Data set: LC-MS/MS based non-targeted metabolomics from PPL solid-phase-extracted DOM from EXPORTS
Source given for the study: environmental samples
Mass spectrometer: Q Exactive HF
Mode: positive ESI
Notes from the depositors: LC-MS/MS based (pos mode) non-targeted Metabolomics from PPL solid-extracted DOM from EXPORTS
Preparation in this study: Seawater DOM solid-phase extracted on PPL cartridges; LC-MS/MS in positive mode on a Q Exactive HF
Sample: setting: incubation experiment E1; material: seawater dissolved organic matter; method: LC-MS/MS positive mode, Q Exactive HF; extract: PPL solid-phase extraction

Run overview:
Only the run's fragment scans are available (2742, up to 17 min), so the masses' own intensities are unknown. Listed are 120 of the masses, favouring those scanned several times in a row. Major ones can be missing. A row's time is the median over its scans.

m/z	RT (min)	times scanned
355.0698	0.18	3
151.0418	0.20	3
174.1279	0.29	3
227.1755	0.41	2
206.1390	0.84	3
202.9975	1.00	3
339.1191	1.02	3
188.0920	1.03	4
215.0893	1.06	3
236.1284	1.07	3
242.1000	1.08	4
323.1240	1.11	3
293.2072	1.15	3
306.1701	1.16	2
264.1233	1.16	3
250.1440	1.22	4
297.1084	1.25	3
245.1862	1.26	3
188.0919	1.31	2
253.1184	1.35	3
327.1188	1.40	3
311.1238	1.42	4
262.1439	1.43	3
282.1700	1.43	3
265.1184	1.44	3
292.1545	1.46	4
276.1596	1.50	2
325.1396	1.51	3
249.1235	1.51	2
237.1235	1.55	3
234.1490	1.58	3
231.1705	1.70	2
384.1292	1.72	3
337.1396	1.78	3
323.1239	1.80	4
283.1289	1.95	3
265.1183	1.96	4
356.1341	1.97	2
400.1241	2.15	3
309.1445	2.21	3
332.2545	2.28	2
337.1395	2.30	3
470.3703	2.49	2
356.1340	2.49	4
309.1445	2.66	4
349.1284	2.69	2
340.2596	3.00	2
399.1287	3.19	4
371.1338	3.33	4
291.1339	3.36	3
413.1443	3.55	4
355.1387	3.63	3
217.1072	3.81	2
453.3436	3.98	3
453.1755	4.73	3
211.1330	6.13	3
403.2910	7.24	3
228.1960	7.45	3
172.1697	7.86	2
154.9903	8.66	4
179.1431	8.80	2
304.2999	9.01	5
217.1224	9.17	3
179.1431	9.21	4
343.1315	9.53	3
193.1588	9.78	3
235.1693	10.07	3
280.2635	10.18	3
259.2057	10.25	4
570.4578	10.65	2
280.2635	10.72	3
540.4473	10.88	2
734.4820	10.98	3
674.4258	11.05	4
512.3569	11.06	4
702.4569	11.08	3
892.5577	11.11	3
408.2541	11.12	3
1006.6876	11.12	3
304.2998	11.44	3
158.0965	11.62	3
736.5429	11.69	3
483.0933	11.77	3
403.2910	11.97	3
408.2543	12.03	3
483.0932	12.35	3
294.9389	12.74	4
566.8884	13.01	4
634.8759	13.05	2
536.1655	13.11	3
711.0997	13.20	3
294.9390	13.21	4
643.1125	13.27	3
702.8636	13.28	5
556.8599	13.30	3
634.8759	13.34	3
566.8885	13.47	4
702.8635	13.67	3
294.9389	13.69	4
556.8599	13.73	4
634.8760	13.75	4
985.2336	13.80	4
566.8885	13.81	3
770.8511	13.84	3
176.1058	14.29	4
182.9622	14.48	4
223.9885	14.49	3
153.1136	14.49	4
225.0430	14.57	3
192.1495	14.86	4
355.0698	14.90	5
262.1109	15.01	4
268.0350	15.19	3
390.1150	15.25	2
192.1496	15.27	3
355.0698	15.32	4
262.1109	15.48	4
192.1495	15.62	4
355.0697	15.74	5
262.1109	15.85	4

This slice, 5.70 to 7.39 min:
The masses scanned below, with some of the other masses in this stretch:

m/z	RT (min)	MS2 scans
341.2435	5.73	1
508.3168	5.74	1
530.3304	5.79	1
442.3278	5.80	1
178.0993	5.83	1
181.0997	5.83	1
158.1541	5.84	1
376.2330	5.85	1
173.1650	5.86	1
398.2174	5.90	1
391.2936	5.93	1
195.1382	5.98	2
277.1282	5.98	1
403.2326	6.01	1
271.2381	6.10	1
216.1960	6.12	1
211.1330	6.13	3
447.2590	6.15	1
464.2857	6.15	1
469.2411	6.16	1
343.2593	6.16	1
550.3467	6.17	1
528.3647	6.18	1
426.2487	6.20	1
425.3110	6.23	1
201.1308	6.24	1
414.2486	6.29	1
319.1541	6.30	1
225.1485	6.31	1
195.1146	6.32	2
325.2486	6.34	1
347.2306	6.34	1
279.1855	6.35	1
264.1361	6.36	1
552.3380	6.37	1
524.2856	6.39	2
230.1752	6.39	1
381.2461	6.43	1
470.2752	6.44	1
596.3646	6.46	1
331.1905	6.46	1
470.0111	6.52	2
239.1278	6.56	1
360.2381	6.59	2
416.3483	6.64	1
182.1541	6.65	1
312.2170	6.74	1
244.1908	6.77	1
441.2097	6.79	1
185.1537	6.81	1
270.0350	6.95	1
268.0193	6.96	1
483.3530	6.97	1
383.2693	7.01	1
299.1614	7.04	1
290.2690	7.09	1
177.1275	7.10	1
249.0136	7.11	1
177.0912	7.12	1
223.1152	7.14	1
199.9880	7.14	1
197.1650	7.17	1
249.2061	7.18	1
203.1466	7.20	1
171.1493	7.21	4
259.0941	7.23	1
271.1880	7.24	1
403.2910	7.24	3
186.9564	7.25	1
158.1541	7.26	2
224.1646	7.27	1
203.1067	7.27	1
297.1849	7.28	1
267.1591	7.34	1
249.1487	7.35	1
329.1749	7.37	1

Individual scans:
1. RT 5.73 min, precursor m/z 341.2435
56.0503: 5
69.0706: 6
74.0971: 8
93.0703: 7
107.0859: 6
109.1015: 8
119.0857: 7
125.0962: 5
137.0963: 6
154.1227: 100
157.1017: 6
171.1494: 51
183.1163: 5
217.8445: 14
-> Ion formula probably C18H33N2O4+. (p = 0.60).
Fragment ions: 56.0503 C3H6N+ | 69.0706 C5H9+ | 74.0971 C4H12N+ | 93.0703 C7H9+ | 107.0859 C8H11+ | 109.1015 C8H13+ | 119.0857 C9H11+ | 125.0962 C8H13O+ | 137.0963 C9H13O+ | 154.1227 C9H16NO+ (loss of C9H17NO3) | 157.1017 C12H13+ | 171.1494 C9H19N2O+ (loss of C9H14O3)

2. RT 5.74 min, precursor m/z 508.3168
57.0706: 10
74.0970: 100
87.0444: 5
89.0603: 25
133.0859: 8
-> Fragments with one fitting formula: 133.0859 C6H13O3+, 89.0603 C4H9O2+, 87.0444 C4H7O2+, 74.0970 C4H12N+. Ranked ion formulas (unconfirmed): C30H42N3O4+, score 0.47. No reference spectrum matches.

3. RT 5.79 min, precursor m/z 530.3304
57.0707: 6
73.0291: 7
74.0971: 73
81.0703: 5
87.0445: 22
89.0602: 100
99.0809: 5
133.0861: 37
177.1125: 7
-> Fragments with one fitting formula: 133.0861 C6H13O3+, 99.0809 C6H11O+, 89.0602 C4H9O2+, 87.0445 C4H7O2+, 74.0971 C4H12N+, 73.0291 C3H5O2+. No confident formula. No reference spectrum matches.

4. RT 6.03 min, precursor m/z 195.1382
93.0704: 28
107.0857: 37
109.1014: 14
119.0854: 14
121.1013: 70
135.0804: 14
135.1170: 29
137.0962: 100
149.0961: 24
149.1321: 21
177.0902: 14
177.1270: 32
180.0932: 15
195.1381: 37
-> The ion is C12H19O2+. (p = 1.00).
Fragment ions: 93.0704 C7H9+ (loss of C5H10O2) | 107.0857 C8H11+ (loss of C4H8O2) | 109.1014 C8H13+ (loss of C4H6O2) | 119.0854 C9H11+ (loss of C3H8O2) | 121.1013 C9H13+ (loss of C3H6O2) | 135.0804 C9H11O+ (loss of C3H8O) | 135.1170 C10H15+ (loss of C2H4O2) | 137.0962 C9H13O+ (loss of C3H6O) | 149.0961 C10H13O+ (loss of C2H6O) | 149.1321 C11H17+ (loss of CH2O2) | 177.1270 C12H17O+ (loss of H2O) | 195.1381 C12H19O2+ (precursor)

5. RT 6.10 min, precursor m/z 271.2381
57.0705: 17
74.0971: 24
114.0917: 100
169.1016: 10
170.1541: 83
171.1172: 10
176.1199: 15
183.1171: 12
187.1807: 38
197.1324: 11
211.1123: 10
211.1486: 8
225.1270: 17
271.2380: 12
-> Ranked ion formulas (unconfirmed): C15H31N2O2+, score 0.53. If right, neutral C15H30N2O2, [M+H]+. Assuming C15H31N2O2+: fragments: 187.1807 C10H23N2O+, 170.1541 C10H20NO+, 114.0917 C6H12NO+, 74.0971 C4H12N+, 57.0705 C4H9+. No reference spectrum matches.

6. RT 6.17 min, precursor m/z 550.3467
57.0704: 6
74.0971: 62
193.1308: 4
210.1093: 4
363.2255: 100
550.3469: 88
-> Fragments with one fitting formula: 74.0971 C4H12N+, 57.0704 C4H9+. No confident formula. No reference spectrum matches.

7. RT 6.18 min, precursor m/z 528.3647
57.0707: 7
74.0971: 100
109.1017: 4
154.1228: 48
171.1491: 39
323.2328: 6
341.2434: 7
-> Fragments with one fitting formula: 154.1228 C9H16NO+, 74.0971 C4H12N+. No confident formula. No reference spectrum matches.

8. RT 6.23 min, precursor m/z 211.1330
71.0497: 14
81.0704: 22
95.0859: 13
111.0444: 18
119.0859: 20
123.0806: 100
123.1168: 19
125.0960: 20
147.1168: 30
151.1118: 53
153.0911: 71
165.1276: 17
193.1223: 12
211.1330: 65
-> The ion is C12H19O3+. (p = 1.00).
Fragment ions: 71.0497 C4H7O+ (loss of C8H12O2) | 81.0704 C6H9+ (loss of C6H10O3) | 95.0859 C7H11+ (loss of C5H8O3) | 111.0444 C6H7O2+ (loss of C6H12O) | 119.0859 C9H11+ (loss of C3H8O3) | 123.0806 C8H11O+ (loss of C4H8O2) | 123.1168 C9H15+ (loss of C3H4O3) | 125.0960 C8H13O+ (loss of C4H6O2) | 147.1168 C11H15+ (loss of CH2O2 + H2O) | 151.1118 C10H15O+ (loss of C2H4O2) | 153.0911 C9H13O2+ (loss of C3H6O) | 165.1276 C11H17O+ (loss of CH2O2) | 193.1223 C12H17O2+ (loss of H2O) | 211.1330 C12H19O3+ (precursor)

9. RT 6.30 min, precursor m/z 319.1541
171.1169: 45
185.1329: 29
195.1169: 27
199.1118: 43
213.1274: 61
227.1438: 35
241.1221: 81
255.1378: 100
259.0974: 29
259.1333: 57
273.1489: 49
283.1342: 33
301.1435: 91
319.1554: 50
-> The ion is C18H23O5+. (p = 1.00).
Fragment ions: 171.1169 C13H15+ (loss of C5H8O5) | 185.1329 C14H17+ (loss of C4H6O5) | 195.1169 C15H15+ (loss of C3H8O5) | 199.1118 C14H15O+ (loss of C4H8O4) | 213.1274 C15H17O+ (loss of C3H6O4) | 227.1438 C16H19O+ (loss of C2H4O4) | 241.1221 C16H17O2+ (loss of C2H6O3) | 255.1378 C17H19O2+ (loss of CH2O2 + H2O) | 259.0974 C15H15O4+ (loss of C3H8O) | 259.1333 C16H19O3+ (loss of C2H4O2) | 273.1489 C17H21O3+ (loss of CH2O2) | 283.1342 C18H19O3+ (loss of 2 H2O) | 301.1435 C18H21O4+ (loss of H2O) | 319.1554 C18H23O5+ (precursor)

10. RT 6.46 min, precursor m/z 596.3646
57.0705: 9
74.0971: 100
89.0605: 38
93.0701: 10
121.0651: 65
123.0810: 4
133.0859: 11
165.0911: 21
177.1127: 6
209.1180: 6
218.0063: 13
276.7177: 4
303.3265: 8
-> The ion is C28H54NO12+. (p = 0.95). Likely class: Phenol ethers.
Fragment ions: 57.0705 C4H9+ | 89.0605 C4H9O2+ | 93.0701 C7H9+ | 121.0651 C8H9O+ | 133.0859 C6H13O3+ | 165.0911 C10H13O2+ | 177.1127 C8H17O4+ | 209.1180 C12H17O3+ | 218.0063 C7H6O8+•

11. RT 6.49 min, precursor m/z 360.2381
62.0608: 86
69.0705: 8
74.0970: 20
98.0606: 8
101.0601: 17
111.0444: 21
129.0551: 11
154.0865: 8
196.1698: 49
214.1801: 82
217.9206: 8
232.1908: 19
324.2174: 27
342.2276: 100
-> C18H34NO6+; most likely C18H33NO6 as [M+H]+. No structure assigned. (p = 0.99).
Fragment ions: 62.0608 C2H8NO+ | 69.0705 C5H9+ | 74.0970 C4H12N+ | 98.0606 C5H8NO+ | 101.0601 C5H9O2+ | 111.0444 C6H7O2+ | 129.0551 C6H9O3+ | 154.0865 C8H12NO2+ | 196.1698 C12H22NO+ (loss of C6H12O5) | 214.1801 C12H24NO2+ (loss of C6H10O4) | 232.1908 C12H26NO3+ (loss of C6H8O3) | 324.2174 C18H30NO4+ (loss of 2 H2O) | 342.2276 C18H32NO5+ (loss of H2O)

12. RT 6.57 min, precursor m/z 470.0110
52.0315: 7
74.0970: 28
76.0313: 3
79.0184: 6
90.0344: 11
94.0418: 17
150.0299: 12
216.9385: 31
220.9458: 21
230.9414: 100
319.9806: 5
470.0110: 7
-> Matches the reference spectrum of Iodonitrotetrazolium. Formula C19H13IN5O2, ion [M]+, structure [N+](=O)([O-])c1ccc(-[n+]2nc(-c3ccccc3)nn2-c2ccc(I)cc2)cc1.

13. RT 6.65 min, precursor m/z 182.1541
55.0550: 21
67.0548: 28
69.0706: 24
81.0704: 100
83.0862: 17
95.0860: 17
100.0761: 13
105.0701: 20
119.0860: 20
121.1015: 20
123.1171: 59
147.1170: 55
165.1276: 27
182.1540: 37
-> The ion is C11H20NO+. (p = 0.97).
Fragment ions: 55.0550 C4H7+ (loss of C7H13NO) | 67.0548 C5H7+ (loss of C6H13NO) | 69.0706 C5H9+ (loss of C6H11NO) | 81.0704 C6H9+ (loss of C5H11NO) | 83.0862 C6H11+ (loss of C5H9NO) | 95.0860 C7H11+ (loss of C4H9NO) | 100.0761 C5H10NO+ (loss of C6H10) | 105.0701 C8H9+ | 119.0860 C9H11+ | 121.1015 C9H13+ (loss of C2H7NO) | 123.1171 C9H15+ (loss of C2H5NO) | 147.1170 C11H15+ (loss of H2O + NH3) | 165.1276 C11H17O+ (loss of NH3) | 182.1540 C11H20NO+ (precursor)

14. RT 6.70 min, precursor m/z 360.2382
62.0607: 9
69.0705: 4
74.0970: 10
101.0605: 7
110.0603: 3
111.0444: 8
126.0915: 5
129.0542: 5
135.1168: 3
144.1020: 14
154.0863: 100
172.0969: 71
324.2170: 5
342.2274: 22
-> C18H34NO6+; most likely C18H33NO6 as [M+H]+. No structure assigned. (p = 0.99).
Fragment ions: 62.0607 C2H8NO+ | 74.0970 C4H12N+ | 101.0605 C5H9O2+ | 111.0444 C6H7O2+ | 126.0915 C7H12NO+ | 129.0542 C6H9O3+ | 144.1020 C7H14NO2+ | 154.0863 C8H12NO2+ | 172.0969 C8H14NO3+ (loss of C10H20O3) | 324.2170 C18H30NO4+ (loss of 2 H2O)

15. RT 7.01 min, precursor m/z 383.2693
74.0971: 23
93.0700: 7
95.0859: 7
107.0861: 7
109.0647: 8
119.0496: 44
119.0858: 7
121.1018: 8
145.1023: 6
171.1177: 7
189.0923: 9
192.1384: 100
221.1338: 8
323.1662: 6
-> The ion is C24H35N2O2+. (p = 0.99). Likely class: Benzene and substituted derivatives.
Fragment ions: 74.0971 C4H12N+ | 93.0700 C7H9+ | 95.0859 C7H11+ | 107.0861 C8H11+ | 109.0647 C7H9O+ | 119.0496 C8H7O+ | 119.0858 C9H11+ | 121.1018 C9H13+ | 145.1023 C11H13+ | 171.1177 C13H15+ | 189.0923 C12H13O2+ (loss of C12H22N2) | 192.1384 C12H18NO+ (loss of C12H17NO) | 221.1338 C17H17+ (loss of C7H18N2O2)

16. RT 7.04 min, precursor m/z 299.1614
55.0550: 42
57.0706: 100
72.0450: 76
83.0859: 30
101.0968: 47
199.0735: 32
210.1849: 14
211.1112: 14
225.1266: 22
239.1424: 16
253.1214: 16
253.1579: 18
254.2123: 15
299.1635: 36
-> Tentatively Bis(2-butoxyethyl) hydrogen phosphate, CCCCOCCOP(=O)(O)OCCOCCCC (C12H27O6P, [M+H]+). (p = 0.56). Likely class: Organic phosphoric acids and derivatives.
Possible structures for C12H27O6P [M+H]+ (probability): 0.56 Bis(2-butoxyethyl) hydrogen phosphate, CCCCOCCOP(=O)(O)OCCOCCCC | 0.04 bis[2-(2-methylpropoxy)ethyl] hydrogen phosphate, CC(C)COCCOP(=O)(O)OCCOCC(C)C | 0.40 none of these
Fragment ions: 55.0550 C4H7+ | 57.0706 C4H9+ | 83.0859 C6H11+ | 101.0968 C6H13O+ (loss of C6H15O5P) | 199.0735 C6H16O5P+ (loss of C6H12O) | 225.1266 C9H22O4P+ (loss of C3H6O2) | 253.1214 C10H22O5P+ (loss of C2H6O) | 253.1579 C11H26O4P+ (loss of CH2O2) | 299.1635 C12H28O6P+ (precursor)

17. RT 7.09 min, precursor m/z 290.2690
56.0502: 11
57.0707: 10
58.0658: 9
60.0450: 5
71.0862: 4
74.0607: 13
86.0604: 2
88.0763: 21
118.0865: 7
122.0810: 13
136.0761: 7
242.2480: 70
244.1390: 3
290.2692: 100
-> C16H36NO3+; most likely C16H35NO3 as [M+H]+. No structure assigned. (p = 0.89). Likely class: Organonitrogen compounds.
Possible structures for C16H35NO3 [M+H]+ (probability): 0.49 N,N-bis(2-hydroxyethyl)dodecan-1-amine oxide, CCCCCCCCCCCC[N+]([O-])(CCO)CCO | 0.51 none of these
Fragment ions: 56.0502 C3H6N+ | 57.0707 C4H9+ | 58.0658 C3H8N+ | 60.0450 C2H6NO+ | 71.0862 C5H11+ | 74.0607 C3H8NO+ | 88.0763 C4H10NO+ | 118.0865 C5H12NO2+ (loss of C11H24O) | 122.0810 C4H12NO3+ (loss of C12H24) | 242.2480 C15H32NO+ (loss of CH4O2) | 290.2692 C16H36NO3+ (precursor)

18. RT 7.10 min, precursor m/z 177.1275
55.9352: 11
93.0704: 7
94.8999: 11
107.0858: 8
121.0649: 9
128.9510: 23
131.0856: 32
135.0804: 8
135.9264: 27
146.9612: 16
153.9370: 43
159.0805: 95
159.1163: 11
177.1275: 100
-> C12H17O+; most likely C12H16O as [M+H]+. No structure assigned.

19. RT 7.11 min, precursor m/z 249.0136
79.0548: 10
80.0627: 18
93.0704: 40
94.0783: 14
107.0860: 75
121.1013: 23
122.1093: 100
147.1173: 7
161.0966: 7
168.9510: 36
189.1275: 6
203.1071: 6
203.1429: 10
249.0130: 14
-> No confident formula. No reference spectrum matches.

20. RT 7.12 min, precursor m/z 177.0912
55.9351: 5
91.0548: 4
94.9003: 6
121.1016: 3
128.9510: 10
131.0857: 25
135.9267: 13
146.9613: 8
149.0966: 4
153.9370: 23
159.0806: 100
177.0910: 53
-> C11H13O2+; most likely C11H12O2 as [M+H]+. No structure assigned. (p = 0.85).
Fragment ions: 91.0548 C7H7+ (loss of C4H6O2) | 131.0857 C10H11+ (loss of CH2O2) | 149.0966 C10H13O+ (loss of CO) | 159.0806 C11H11O+ (loss of H2O) | 177.0910 C11H13O2+ (precursor)

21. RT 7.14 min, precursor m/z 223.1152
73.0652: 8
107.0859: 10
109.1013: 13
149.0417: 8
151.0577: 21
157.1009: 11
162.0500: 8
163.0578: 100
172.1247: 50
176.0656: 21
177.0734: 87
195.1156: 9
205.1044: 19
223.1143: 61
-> The ion is C13H19OS+. (p = 1.00). Likely class: Thiophenols.
Fragment ions: 73.0652 C4H9O+ (loss of C9H10S) | 107.0859 C8H11+ (loss of C5H8OS) | 109.1013 C8H13+ (loss of C5H6OS) | 149.0417 C9H9S+ (loss of C4H10O) | 151.0577 C9H11S+ (loss of C4H8O) | 157.1009 C12H13+ | 163.0578 C10H11S+ (loss of C3H8O) | 172.1247 C13H16+• | 176.0656 C11H12S+• | 177.0734 C11H13S+ (loss of C2H6O) | 205.1044 C13H17S+ (loss of H2O) | 223.1143 C13H19OS+ (precursor)

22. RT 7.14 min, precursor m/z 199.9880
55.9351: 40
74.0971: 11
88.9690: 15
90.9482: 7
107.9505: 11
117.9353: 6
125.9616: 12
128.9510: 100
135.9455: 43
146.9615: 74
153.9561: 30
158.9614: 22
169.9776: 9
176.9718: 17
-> Reads as inorganic or metal-containing ion. (p = 0.80)

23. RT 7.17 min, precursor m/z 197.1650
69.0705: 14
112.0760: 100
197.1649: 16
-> Likely di(piperidin-1-yl)methanone, O=C(N1CCCCC1)N1CCCCC1 (C11H20N2O, [M+H]+). (p = 0.75).
Possible structures for C11H20N2O [M+H]+ (probability): 0.75 di(piperidin-1-yl)methanone, O=C(N1CCCCC1)N1CCCCC1 | 0.25 none of these
Fragment ions: 69.0705 C5H9+ (loss of C6H12N2O) | 112.0760 C6H10NO+ (piece *C(=O)N1CCCCC1) | 197.1649 C11H21N2O+ (precursor)

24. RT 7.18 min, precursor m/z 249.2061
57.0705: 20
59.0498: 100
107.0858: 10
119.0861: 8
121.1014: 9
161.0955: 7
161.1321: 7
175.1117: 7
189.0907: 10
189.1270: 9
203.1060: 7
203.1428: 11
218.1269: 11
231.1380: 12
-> C13H29O4+; most likely C13H28O4 as [M+H]+. No structure assigned. (p = 0.94). Likely class: Organooxygen compounds.
Fragment ions: 57.0705 C4H9+ (loss of C9H20O4) | 59.0498 C3H7O+ (loss of C10H22O3) | 107.0858 C8H11+ | 119.0861 C9H11+ | 121.1014 C9H13+ | 161.1321 C12H17+

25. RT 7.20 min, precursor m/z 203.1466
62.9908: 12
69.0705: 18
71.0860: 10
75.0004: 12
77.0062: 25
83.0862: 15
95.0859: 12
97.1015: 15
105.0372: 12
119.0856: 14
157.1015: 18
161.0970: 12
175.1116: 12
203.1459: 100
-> Ion formula probably C11H23OS+.

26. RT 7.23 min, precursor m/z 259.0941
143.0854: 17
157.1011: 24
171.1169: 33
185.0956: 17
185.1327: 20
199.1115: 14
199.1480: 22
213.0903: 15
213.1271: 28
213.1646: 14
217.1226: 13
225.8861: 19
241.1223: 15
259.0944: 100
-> C13H16NaO4+; most likely C13H16O4 as [M+Na]+. No structure assigned.

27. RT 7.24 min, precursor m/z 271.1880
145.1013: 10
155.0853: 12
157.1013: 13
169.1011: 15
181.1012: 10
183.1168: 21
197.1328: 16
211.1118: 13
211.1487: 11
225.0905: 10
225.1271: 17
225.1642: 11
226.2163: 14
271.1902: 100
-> Appears at about the same time as scan 24, and together they fit one molecule, C13H28O4, as [M+H]+ there and [M+Na]+ here. So this ion is probably C13H28NaO4+.

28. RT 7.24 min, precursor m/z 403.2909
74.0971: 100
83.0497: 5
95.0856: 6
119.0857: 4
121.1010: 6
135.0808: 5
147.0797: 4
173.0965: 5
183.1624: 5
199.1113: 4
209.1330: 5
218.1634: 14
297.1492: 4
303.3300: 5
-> Fragments with one fitting formula: 95.0856 C7H11+, 74.0971 C4H12N+. No confident formula. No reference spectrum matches.

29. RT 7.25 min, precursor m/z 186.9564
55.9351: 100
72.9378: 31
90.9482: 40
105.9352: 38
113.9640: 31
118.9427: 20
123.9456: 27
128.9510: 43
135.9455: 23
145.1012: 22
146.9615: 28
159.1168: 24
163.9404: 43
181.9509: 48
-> Reads as inorganic or metal-containing ion. (p = 0.80)

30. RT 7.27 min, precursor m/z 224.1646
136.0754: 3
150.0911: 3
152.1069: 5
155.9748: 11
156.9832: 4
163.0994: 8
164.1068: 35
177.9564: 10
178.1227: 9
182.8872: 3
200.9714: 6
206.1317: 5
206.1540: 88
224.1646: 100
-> C13H22NO2+; most likely C13H21NO2 as [M+H]+. No structure assigned. (p = 0.85).
Fragment ions: 152.1069 C9H14NO+ (loss of C4H8O) | 164.1068 C10H14NO+ (loss of C3H8O) | 178.1227 C11H16NO+ (loss of C2H6O) | 206.1540 C13H20NO+ (loss of H2O) | 224.1646 C13H22NO2+ (precursor)

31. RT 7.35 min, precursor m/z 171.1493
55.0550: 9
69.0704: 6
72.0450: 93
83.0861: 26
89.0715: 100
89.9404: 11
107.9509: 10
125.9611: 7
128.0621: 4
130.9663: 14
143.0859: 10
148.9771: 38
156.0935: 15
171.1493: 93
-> Tentatively 3-Cyclohexyl-1,1-dimethylurea, CN(C)C(=O)NC1CCCCC1 (C9H18N2O, [M+H]+). (p = 0.55).
Possible structures for C9H18N2O [M+H]+ (probability): 0.55 3-Cyclohexyl-1,1-dimethylurea, CN(C)C(=O)NC1CCCCC1 | 0.45 none of these
Fragment ions: 55.0550 C4H7+ (loss of C5H12N2O) | 69.0704 C5H9+ (loss of C4H10N2O) | 72.0450 C3H6NO+ (loss of C6H13N) | 83.0861 C6H11+ (loss of C3H8N2O) | 89.0715 C3H9N2O+ (loss of C6H10) | 171.1493 C9H19N2O+ (precursor)

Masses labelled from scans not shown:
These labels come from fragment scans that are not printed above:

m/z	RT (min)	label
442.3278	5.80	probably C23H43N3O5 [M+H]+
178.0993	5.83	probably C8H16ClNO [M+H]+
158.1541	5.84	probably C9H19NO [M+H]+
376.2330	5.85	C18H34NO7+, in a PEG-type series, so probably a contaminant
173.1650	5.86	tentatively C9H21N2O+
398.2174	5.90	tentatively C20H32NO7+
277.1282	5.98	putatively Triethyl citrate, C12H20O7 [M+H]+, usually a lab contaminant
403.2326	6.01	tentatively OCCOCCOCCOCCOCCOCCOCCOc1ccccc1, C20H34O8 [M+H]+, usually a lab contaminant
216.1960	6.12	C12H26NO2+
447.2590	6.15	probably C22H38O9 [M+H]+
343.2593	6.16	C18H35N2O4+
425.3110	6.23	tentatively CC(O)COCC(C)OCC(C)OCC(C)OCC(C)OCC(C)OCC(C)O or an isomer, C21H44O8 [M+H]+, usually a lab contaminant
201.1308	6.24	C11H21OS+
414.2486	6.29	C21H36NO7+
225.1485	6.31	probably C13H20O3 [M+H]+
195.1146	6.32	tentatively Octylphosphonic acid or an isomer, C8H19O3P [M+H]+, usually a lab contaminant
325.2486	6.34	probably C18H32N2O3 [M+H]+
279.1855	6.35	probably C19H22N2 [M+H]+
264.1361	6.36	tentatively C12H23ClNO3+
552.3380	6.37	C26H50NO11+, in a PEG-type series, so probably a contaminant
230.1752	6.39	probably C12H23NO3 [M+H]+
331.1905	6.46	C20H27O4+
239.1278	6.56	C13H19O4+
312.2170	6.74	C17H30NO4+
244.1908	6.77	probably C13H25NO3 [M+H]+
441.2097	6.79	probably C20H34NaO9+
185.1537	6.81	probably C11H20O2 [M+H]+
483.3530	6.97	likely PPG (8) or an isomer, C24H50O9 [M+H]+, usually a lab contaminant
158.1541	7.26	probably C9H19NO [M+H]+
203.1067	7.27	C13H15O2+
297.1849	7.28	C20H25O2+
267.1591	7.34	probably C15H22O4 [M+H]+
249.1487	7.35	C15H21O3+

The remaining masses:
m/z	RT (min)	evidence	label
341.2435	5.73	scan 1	tentatively C18H33N2O4+
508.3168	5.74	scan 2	unknown
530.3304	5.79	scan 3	unknown
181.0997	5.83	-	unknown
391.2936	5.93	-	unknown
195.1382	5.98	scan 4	C12H19O2+
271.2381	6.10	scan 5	unknown
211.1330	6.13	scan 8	C12H19O3+
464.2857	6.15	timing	probably [M+NH4]+ of the molecule that gives 447.2590 (C22H38O9)
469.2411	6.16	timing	probably [M+Na]+ of the molecule that gives 447.2590 (C22H38O9)
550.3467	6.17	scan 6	unknown
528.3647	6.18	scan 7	unknown
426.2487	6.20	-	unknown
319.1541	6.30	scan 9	C18H23O5+
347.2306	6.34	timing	probably [M+Na]+ of the molecule that gives 325.2486 (C18H32N2O3)
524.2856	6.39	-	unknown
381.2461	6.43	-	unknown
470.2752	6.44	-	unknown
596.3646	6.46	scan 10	C28H54NO12+, in a PEG-type series, so probably a contaminant
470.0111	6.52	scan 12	putatively Iodonitrotetrazolium, C19H13IN5O2 [M]+
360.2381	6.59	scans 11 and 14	probably C18H33NO6 [M+H]+
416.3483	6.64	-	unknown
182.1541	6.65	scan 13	C11H20NO+
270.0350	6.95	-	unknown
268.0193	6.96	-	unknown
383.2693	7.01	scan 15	C24H35N2O2+
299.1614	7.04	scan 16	tentatively Bis(2-butoxyethyl) hydrogen phosphate, C12H27O6P [M+H]+, usually a lab contaminant
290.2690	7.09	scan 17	probably C16H35NO3 [M+H]+
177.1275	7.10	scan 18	probably C12H16O [M+H]+
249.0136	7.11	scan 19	unknown
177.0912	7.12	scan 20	probably C11H12O2 [M+H]+
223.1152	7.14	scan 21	C13H19OS+
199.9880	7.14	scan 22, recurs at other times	probably an inorganic or metal-containing ion (perhaps background, or a peak's tail)
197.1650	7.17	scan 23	likely di(piperidin-1-yl)methanone, C11H20N2O [M+H]+, usually a lab contaminant
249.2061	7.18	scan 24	probably C13H28O4 [M+H]+
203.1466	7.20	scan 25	tentatively C11H23OS+
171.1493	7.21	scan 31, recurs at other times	tentatively 3-Cyclohexyl-1,1-dimethylurea, C9H18N2O [M+H]+ (perhaps background, or a peak's tail)
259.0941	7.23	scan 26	probably C13H16O4 [M+Na]+
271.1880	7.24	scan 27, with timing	probably [M+Na]+ of the molecule that gives 249.2061 (C13H28O4)
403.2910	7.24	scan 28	unknown
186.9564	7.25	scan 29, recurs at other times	probably an inorganic or metal-containing ion (perhaps background, or a peak's tail)
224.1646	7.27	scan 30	probably C13H21NO2 [M+H]+
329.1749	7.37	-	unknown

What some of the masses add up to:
- At 6.15 min, 3 masses probably come from one molecule, C22H38O9: 447.2590 [M+H]+, 469.2411 [M+Na]+ and 464.2857 [M+NH4]+.
- At 6.34 min, 2 masses probably come from one molecule, C18H32N2O3: 325.2486 [M+H]+ and 347.2306 [M+Na]+.
- At 7.18 min, 2 masses probably come from one molecule, C13H28O4: 249.2061 [M+H]+ and 271.1880 [M+Na]+.